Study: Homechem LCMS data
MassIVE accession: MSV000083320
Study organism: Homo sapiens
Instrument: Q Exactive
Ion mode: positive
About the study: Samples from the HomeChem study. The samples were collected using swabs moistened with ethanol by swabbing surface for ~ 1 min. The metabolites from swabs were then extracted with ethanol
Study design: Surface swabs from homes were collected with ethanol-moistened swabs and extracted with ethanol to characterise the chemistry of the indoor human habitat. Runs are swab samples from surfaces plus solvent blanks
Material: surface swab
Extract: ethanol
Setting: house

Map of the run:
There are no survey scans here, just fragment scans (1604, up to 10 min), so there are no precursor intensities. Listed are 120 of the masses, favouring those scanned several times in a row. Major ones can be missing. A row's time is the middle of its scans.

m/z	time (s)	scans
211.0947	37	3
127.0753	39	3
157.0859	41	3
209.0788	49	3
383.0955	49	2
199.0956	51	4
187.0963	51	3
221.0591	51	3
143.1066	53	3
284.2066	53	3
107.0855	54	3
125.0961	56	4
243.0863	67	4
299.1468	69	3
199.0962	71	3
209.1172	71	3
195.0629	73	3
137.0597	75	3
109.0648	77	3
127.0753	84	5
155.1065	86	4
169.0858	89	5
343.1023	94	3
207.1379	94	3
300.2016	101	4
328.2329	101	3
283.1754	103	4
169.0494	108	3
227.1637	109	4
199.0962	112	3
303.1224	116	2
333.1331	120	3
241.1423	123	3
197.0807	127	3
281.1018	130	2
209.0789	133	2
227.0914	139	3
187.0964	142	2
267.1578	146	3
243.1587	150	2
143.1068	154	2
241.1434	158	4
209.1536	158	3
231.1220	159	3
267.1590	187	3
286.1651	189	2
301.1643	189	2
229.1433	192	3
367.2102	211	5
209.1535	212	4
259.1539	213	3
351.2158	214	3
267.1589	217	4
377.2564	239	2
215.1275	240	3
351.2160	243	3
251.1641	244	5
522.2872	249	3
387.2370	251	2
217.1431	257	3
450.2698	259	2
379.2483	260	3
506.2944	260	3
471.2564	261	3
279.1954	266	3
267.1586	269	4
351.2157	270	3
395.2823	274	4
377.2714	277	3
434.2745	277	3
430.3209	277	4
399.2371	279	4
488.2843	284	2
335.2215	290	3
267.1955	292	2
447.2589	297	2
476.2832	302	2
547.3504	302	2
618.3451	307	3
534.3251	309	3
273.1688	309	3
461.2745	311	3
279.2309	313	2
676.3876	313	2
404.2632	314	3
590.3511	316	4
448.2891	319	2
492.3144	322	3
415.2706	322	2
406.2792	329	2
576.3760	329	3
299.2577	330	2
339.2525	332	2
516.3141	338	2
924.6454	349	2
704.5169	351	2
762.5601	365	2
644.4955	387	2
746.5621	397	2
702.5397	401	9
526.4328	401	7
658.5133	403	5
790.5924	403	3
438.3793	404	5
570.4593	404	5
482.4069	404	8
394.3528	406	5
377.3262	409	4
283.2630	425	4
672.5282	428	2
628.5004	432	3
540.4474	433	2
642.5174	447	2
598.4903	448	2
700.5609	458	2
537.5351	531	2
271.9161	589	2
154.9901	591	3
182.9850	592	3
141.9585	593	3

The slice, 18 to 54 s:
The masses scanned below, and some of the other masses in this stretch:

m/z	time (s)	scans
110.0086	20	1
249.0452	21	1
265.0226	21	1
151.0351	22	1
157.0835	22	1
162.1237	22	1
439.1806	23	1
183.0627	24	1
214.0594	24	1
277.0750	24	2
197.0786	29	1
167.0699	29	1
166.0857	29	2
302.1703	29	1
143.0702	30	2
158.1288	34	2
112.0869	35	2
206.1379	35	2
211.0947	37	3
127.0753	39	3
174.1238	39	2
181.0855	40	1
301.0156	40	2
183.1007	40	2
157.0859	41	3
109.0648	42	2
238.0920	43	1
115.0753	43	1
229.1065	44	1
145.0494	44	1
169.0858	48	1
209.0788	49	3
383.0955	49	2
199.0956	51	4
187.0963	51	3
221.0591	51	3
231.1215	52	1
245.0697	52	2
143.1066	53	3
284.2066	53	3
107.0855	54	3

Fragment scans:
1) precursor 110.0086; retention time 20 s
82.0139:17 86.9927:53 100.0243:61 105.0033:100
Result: Reads as magnesium adduct ion (MgC3H4NO2+).

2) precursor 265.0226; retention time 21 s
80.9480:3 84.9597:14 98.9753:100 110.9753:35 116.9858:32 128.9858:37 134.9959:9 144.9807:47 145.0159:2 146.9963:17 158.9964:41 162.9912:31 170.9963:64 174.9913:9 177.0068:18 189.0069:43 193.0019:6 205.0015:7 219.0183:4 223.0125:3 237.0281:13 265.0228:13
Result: Reads as calcium adduct ion (CaC7H13O8+).

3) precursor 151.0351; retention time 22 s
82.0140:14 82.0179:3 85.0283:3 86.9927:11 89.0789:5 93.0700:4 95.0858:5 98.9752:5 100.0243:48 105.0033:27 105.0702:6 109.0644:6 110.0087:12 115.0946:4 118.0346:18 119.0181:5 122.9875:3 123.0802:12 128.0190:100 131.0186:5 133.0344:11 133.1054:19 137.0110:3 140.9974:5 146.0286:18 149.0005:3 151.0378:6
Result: Reads as magnesium adduct ion (MgC5H7N2O2+).

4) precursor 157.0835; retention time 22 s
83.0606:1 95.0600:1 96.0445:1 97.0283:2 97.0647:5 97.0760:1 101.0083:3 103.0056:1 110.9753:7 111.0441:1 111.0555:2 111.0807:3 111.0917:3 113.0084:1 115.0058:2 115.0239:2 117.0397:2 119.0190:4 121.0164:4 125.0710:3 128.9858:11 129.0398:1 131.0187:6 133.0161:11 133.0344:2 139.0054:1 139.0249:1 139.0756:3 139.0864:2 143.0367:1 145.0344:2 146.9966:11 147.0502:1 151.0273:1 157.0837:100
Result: Small ions: 125.0710 C6H9N2O+, 111.0917 C6H11N2+, 111.0555 C5H7N2O+, 111.0441 C6H7O2+, 97.0760 C5H9N2+, 97.0283 C5H5O2+, 96.0445 C5H6NO+, 95.0600 C5H7N2+, 83.0606 C4H7N2+. Formula: undetermined. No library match.

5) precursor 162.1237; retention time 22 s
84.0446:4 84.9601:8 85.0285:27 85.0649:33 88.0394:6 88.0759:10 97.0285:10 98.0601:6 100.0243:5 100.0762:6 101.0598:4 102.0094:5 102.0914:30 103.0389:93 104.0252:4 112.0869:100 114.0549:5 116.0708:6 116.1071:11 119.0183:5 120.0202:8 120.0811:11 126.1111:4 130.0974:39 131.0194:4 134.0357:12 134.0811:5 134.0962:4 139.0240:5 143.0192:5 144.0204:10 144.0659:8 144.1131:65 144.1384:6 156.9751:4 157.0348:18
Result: Best ion formula, uncertain: C6H16N3O2+.
Fragment ions: 144.1131: C6H14N3O+ (loss of H2O); 130.0974: C5H12N3O+ (loss of CH4O); 116.0708: C5H10NO2+ (loss of CH6N2); 112.0869: C5H10N3+; 102.0914: C5H12NO+ (loss of CH4N2O); 100.0762: C5H10NO+ (loss of CH6N2O); 98.0601: C5H8NO+; 88.0759: C4H10NO+ (loss of C2H6N2O); 88.0394: C3H6NO2+ (loss of C3H10N2); 85.0649: C5H9O+ (loss of CH7N3O); 85.0285: C4H5O2+; 84.0446: C4H6NO+

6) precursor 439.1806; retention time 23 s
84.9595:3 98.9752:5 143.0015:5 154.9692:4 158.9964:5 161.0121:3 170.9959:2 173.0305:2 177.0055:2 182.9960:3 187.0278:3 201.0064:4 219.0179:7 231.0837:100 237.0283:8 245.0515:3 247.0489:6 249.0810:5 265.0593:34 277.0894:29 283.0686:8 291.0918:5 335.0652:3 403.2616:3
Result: Best ion formula, uncertain: C18H31O12+. Another ion of the same compound would help confirm this. Some main peaks are unassigned, so the spectrum may be mixed.

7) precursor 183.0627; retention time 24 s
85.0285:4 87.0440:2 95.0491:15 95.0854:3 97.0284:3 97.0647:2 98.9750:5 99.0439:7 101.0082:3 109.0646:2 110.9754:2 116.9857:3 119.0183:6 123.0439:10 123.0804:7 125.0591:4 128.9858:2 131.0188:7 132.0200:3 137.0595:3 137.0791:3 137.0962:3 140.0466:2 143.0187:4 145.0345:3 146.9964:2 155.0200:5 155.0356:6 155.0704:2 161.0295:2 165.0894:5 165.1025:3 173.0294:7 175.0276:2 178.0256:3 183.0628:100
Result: Best ion formula, uncertain: C7H12NaO4+. Another ion of the same compound would help confirm this.

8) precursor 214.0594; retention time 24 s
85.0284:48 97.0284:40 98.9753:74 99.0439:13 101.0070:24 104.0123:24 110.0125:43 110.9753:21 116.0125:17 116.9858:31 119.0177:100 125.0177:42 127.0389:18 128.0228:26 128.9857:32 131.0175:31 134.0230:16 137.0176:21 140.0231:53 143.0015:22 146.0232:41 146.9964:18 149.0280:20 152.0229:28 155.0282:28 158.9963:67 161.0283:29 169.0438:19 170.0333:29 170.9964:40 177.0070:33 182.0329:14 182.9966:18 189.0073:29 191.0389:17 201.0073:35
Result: Mass differences fit CH4O to 182.0329. Small ions: 97.0284 C5H5O2+, 85.0284 C4H5O2+. Formula: undetermined. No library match.

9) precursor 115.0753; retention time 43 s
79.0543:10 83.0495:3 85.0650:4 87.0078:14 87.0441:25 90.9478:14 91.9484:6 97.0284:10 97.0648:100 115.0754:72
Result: The ion is C6H11O2+.
Fragment ions: 115.0754: C6H11O2+ precursor; 97.0648: C6H9O+ (loss of H2O); 87.0441: C4H7O2+ (loss of C2H4); 85.0650: C5H9O+ (loss of CH2O); 79.0543: C6H7+ (loss of 2 H2O)

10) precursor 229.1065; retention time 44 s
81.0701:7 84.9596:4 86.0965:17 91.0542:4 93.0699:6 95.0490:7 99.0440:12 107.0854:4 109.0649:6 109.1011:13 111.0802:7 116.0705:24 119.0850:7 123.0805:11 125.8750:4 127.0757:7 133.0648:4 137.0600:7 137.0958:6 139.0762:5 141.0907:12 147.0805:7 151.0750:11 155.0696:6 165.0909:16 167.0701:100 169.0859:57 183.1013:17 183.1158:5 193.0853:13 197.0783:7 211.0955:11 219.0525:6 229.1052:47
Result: Formula only (level 4): C11H16O5, [M+H]+.
Fragment ions: 229.1052: C11H17O5+ precursor; 211.0955: C11H15O4+ (loss of H2O); 193.0853: C11H13O3+ (loss of 2 H2O); 183.1013: C10H15O3+ (loss of CH2O2); 169.0859: C9H13O3+ (loss of C2H4O2); 167.0701: C9H11O3+ (loss of C2H6O2); 165.0909: C10H13O2+ (loss of CH2O2 + H2O); 155.0696: C8H11O3+ (loss of C3H6O2); 151.0750: C9H11O2+ (loss of C2H6O3); 147.0805: C10H11O+; 141.0907: C8H13O2+ (loss of C3H4O3); 139.0762: C8H11O2+ (loss of C3H6O3); 137.0958: C9H13O+ (loss of C2H4O4); 137.0600: C8H9O2+ (loss of C3H8O3); 133.0648: C9H9O+; 127.0757: C7H11O2+; 123.0805: C8H11O+; 119.0850: C9H11+; 111.0802: C7H11O+; 109.1011: C8H13+; 109.0649: C7H9O+; 107.0854: C8H11+; 99.0440: C5H7O2+; 95.0490: C6H7O+; 93.0699: C7H9+; 91.0542: C7H7+; 81.0701: C6H9+

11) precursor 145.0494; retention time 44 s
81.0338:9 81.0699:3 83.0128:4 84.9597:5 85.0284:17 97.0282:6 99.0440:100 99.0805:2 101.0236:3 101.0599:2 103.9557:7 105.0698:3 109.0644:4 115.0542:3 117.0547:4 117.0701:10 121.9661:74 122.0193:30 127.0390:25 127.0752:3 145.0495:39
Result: The ion is C6H9O4+.
Fragment ions: 145.0495: C6H9O4+ precursor; 127.0390: C6H7O3+ (loss of H2O); 117.0547: C5H9O3+ (loss of CO); 99.0440: C5H7O2+ (loss of CH2O2); 97.0282: C5H5O2+ (loss of CH4O2); 85.0284: C4H5O2+ (loss of C2H4O2); 81.0338: C5H5O+ (loss of CH2O2 + H2O)

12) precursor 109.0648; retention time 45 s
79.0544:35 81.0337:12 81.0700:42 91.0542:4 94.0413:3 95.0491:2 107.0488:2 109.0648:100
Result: The ion is C7H9O+.
Fragment ions: 109.0648: C7H9O+ precursor; 95.0491: C6H7O+ (loss of CH2); 91.0542: C7H7+ (loss of H2O); 81.0700: C6H9+ (loss of CO); 81.0337: C5H5O+ (loss of C2H4); 79.0544: C6H7+ (loss of CH2O)

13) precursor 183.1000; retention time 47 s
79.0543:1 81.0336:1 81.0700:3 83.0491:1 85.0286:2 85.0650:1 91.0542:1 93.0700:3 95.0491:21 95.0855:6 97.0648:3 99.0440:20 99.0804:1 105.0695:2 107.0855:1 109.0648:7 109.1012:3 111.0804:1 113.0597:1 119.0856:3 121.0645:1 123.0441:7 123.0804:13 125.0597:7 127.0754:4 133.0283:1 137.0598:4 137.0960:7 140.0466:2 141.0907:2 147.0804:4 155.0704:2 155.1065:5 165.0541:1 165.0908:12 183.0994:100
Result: Small ions: 155.1065 C9H15O2+, 155.0704 C8H11O3+, 141.0907 C8H13O2+, 137.0960 C9H13O+, 137.0598 C8H9O2+, 127.0754 C7H11O2+, 125.0597 C7H9O2+, 123.0804 C8H11O+, 123.0441 C7H7O2+, 119.0856 C9H11+, 109.1012 C8H13+, 109.0648 C7H9O+, 107.0855 C8H11+, 105.0695 C8H9+, 99.0804 C6H11O+, 99.0440 C5H7O2+, 97.0648 C6H9O+, 95.0855 C7H11+, 95.0491 C6H7O+, 93.0700 C7H9+, 85.0286 C4H5O2+, 83.0491 C5H7O+, 81.0700 C6H9+, 79.0543 C6H7+. Formula: undetermined. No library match.

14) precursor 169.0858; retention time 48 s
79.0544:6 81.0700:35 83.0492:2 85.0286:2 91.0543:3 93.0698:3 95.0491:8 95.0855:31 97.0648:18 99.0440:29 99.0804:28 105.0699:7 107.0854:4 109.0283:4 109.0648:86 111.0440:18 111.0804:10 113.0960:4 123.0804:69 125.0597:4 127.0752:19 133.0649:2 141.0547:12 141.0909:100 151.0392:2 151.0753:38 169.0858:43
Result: The ion is C9H13O3+.
Fragment ions: 169.0858: C9H13O3+ precursor; 151.0753: C9H11O2+ (loss of H2O); 141.0909: C8H13O2+ (loss of CO); 141.0547: C7H9O3+ (loss of C2H4); 127.0752: C7H11O2+ (loss of C2H2O); 123.0804: C8H11O+ (loss of CH2O2); 113.0960: C7H13O+ (loss of C2O2); 111.0804: C7H11O+ (loss of C2H2O2); 111.0440: C6H7O2+ (loss of C3H6O); 109.0648: C7H9O+ (loss of C2H4O2); 105.0699: C8H9+ (loss of CH2O2 + H2O); 99.0804: C6H11O+ (loss of C3H2O2); 99.0440: C5H7O2+ (loss of C4H6O); 97.0648: C6H9O+ (loss of C3H4O2); 95.0855: C7H11+ (loss of C2H2O3); 95.0491: C6H7O+ (loss of C3H6O2); 81.0700: C6H9+ (loss of C3H4O3); 79.0544: C6H7+ (loss of C3H6O3)

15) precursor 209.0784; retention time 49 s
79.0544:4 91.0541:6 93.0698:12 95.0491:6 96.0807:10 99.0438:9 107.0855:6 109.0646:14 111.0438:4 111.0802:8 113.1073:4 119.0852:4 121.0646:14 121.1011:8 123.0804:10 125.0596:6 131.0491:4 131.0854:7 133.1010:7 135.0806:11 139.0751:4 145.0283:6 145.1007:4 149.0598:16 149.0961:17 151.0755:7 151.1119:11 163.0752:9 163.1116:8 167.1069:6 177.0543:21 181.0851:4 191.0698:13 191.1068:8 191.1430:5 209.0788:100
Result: Ion C9H14NaO4+, likely [M+Na]+ of C9H14O4; structure open. Another ion of the same compound would help confirm this.
Fragment ions: 209.0788: C9H14NaO4+ precursor; 151.0755: C9H11O2+; 149.0598: C9H9O2+; 139.0751: C8H11O2+ (loss of CH3NaO2); 131.0491: C9H7O+; 125.0596: C7H9O2+ (loss of C2H5NaO2); 123.0804: C8H11O+ (loss of CH3NaO3); 121.0646: C8H9O+; 111.0802: C7H11O+ (loss of C2H3NaO3); 111.0438: C6H7O2+ (loss of C3H7NaO2); 109.0646: C7H9O+; 107.0855: C8H11+; 99.0438: C5H7O2+; 95.0491: C6H7O+; 93.0698: C7H9+; 91.0541: C7H7+; 79.0544: C6H7+

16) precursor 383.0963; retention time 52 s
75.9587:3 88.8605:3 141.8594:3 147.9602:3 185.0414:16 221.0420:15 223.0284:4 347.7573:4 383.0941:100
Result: The ion is C15H20NaO10+. A better scan would help confirm this.
Structure candidates for C15H20O10 [M+Na]+, most likely first: Glucosyringic acid, COc1cc(C(=O)O)cc(OC)c1OC1OC(CO)C(O)C(O)C1O: 7%; Benzoic acid + 1O, 2MeO, O-Hex, COc1cc(C(=O)OC2OC(CO)C(O)C(O)C2O)cc(OC)c1O: 7%; COc1cc(C(=O)OC2C(O)C(O)C(O)C(O)C2O)cc(OC)c1O: 6%; COc1cc(C(=O)OC2OC(CO)C(O)C(O)C2O)cc(O)c1OC: 5%; COc1cc(C(=O)O)c(OC)cc1OC1OC(CO)C(O)C(O)C1O (in silico): 3%; other: 72%
Fragment ions: 383.0941: C15H20NaO10+ precursor; 221.0420: C9H10NaO5+; 185.0414: C6H10NaO5+

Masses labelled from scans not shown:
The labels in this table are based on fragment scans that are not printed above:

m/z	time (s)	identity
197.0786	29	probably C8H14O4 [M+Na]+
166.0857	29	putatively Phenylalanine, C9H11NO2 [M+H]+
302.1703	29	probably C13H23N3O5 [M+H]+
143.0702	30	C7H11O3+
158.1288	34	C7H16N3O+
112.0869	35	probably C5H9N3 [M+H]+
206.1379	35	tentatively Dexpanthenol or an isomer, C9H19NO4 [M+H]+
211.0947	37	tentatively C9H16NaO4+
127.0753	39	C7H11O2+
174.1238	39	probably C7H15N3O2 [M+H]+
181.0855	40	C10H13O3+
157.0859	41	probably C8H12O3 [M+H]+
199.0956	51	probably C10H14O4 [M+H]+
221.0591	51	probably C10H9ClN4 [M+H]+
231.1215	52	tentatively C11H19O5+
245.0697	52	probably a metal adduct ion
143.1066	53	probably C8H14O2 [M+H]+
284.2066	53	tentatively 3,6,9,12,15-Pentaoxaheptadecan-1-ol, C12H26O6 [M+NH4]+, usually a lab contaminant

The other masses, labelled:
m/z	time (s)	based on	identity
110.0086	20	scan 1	probably a magnesium adduct ion
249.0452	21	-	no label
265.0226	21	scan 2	probably a calcium adduct ion
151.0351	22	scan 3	probably a magnesium adduct ion
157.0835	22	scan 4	no label
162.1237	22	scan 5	tentatively C6H16N3O2+
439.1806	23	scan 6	tentatively C18H31O12+ (the spectrum may be mixed)
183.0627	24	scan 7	tentatively C7H12NaO4+
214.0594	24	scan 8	no label
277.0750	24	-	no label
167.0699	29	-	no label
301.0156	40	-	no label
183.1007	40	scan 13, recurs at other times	no label (perhaps background, or a peak's tail)
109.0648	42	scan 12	C7H9O+
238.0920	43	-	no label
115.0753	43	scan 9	C6H11O2+
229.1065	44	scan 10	probably C11H16O5 [M+H]+
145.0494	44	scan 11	C6H9O4+
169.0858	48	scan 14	C9H13O3+
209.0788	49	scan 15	probably C9H14O4 [M+Na]+
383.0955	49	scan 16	probably C15H20NaO10+
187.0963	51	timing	probably [M+H]+ of the molecule that gives 209.0788 (C9H14O4)
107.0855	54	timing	probably [M+H-2H2O]+ of the molecule that gives 143.1066 (C8H14O2)

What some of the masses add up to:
- At 49 s, 2 masses probably come from one molecule, C9H14O4: 209.0788 [M+Na]+ and 187.0963 [M+H]+.
- At 53 s, 2 masses probably come from one molecule, C8H14O2: 143.1066 [M+H]+ and 107.0855 [M+H-2H2O]+.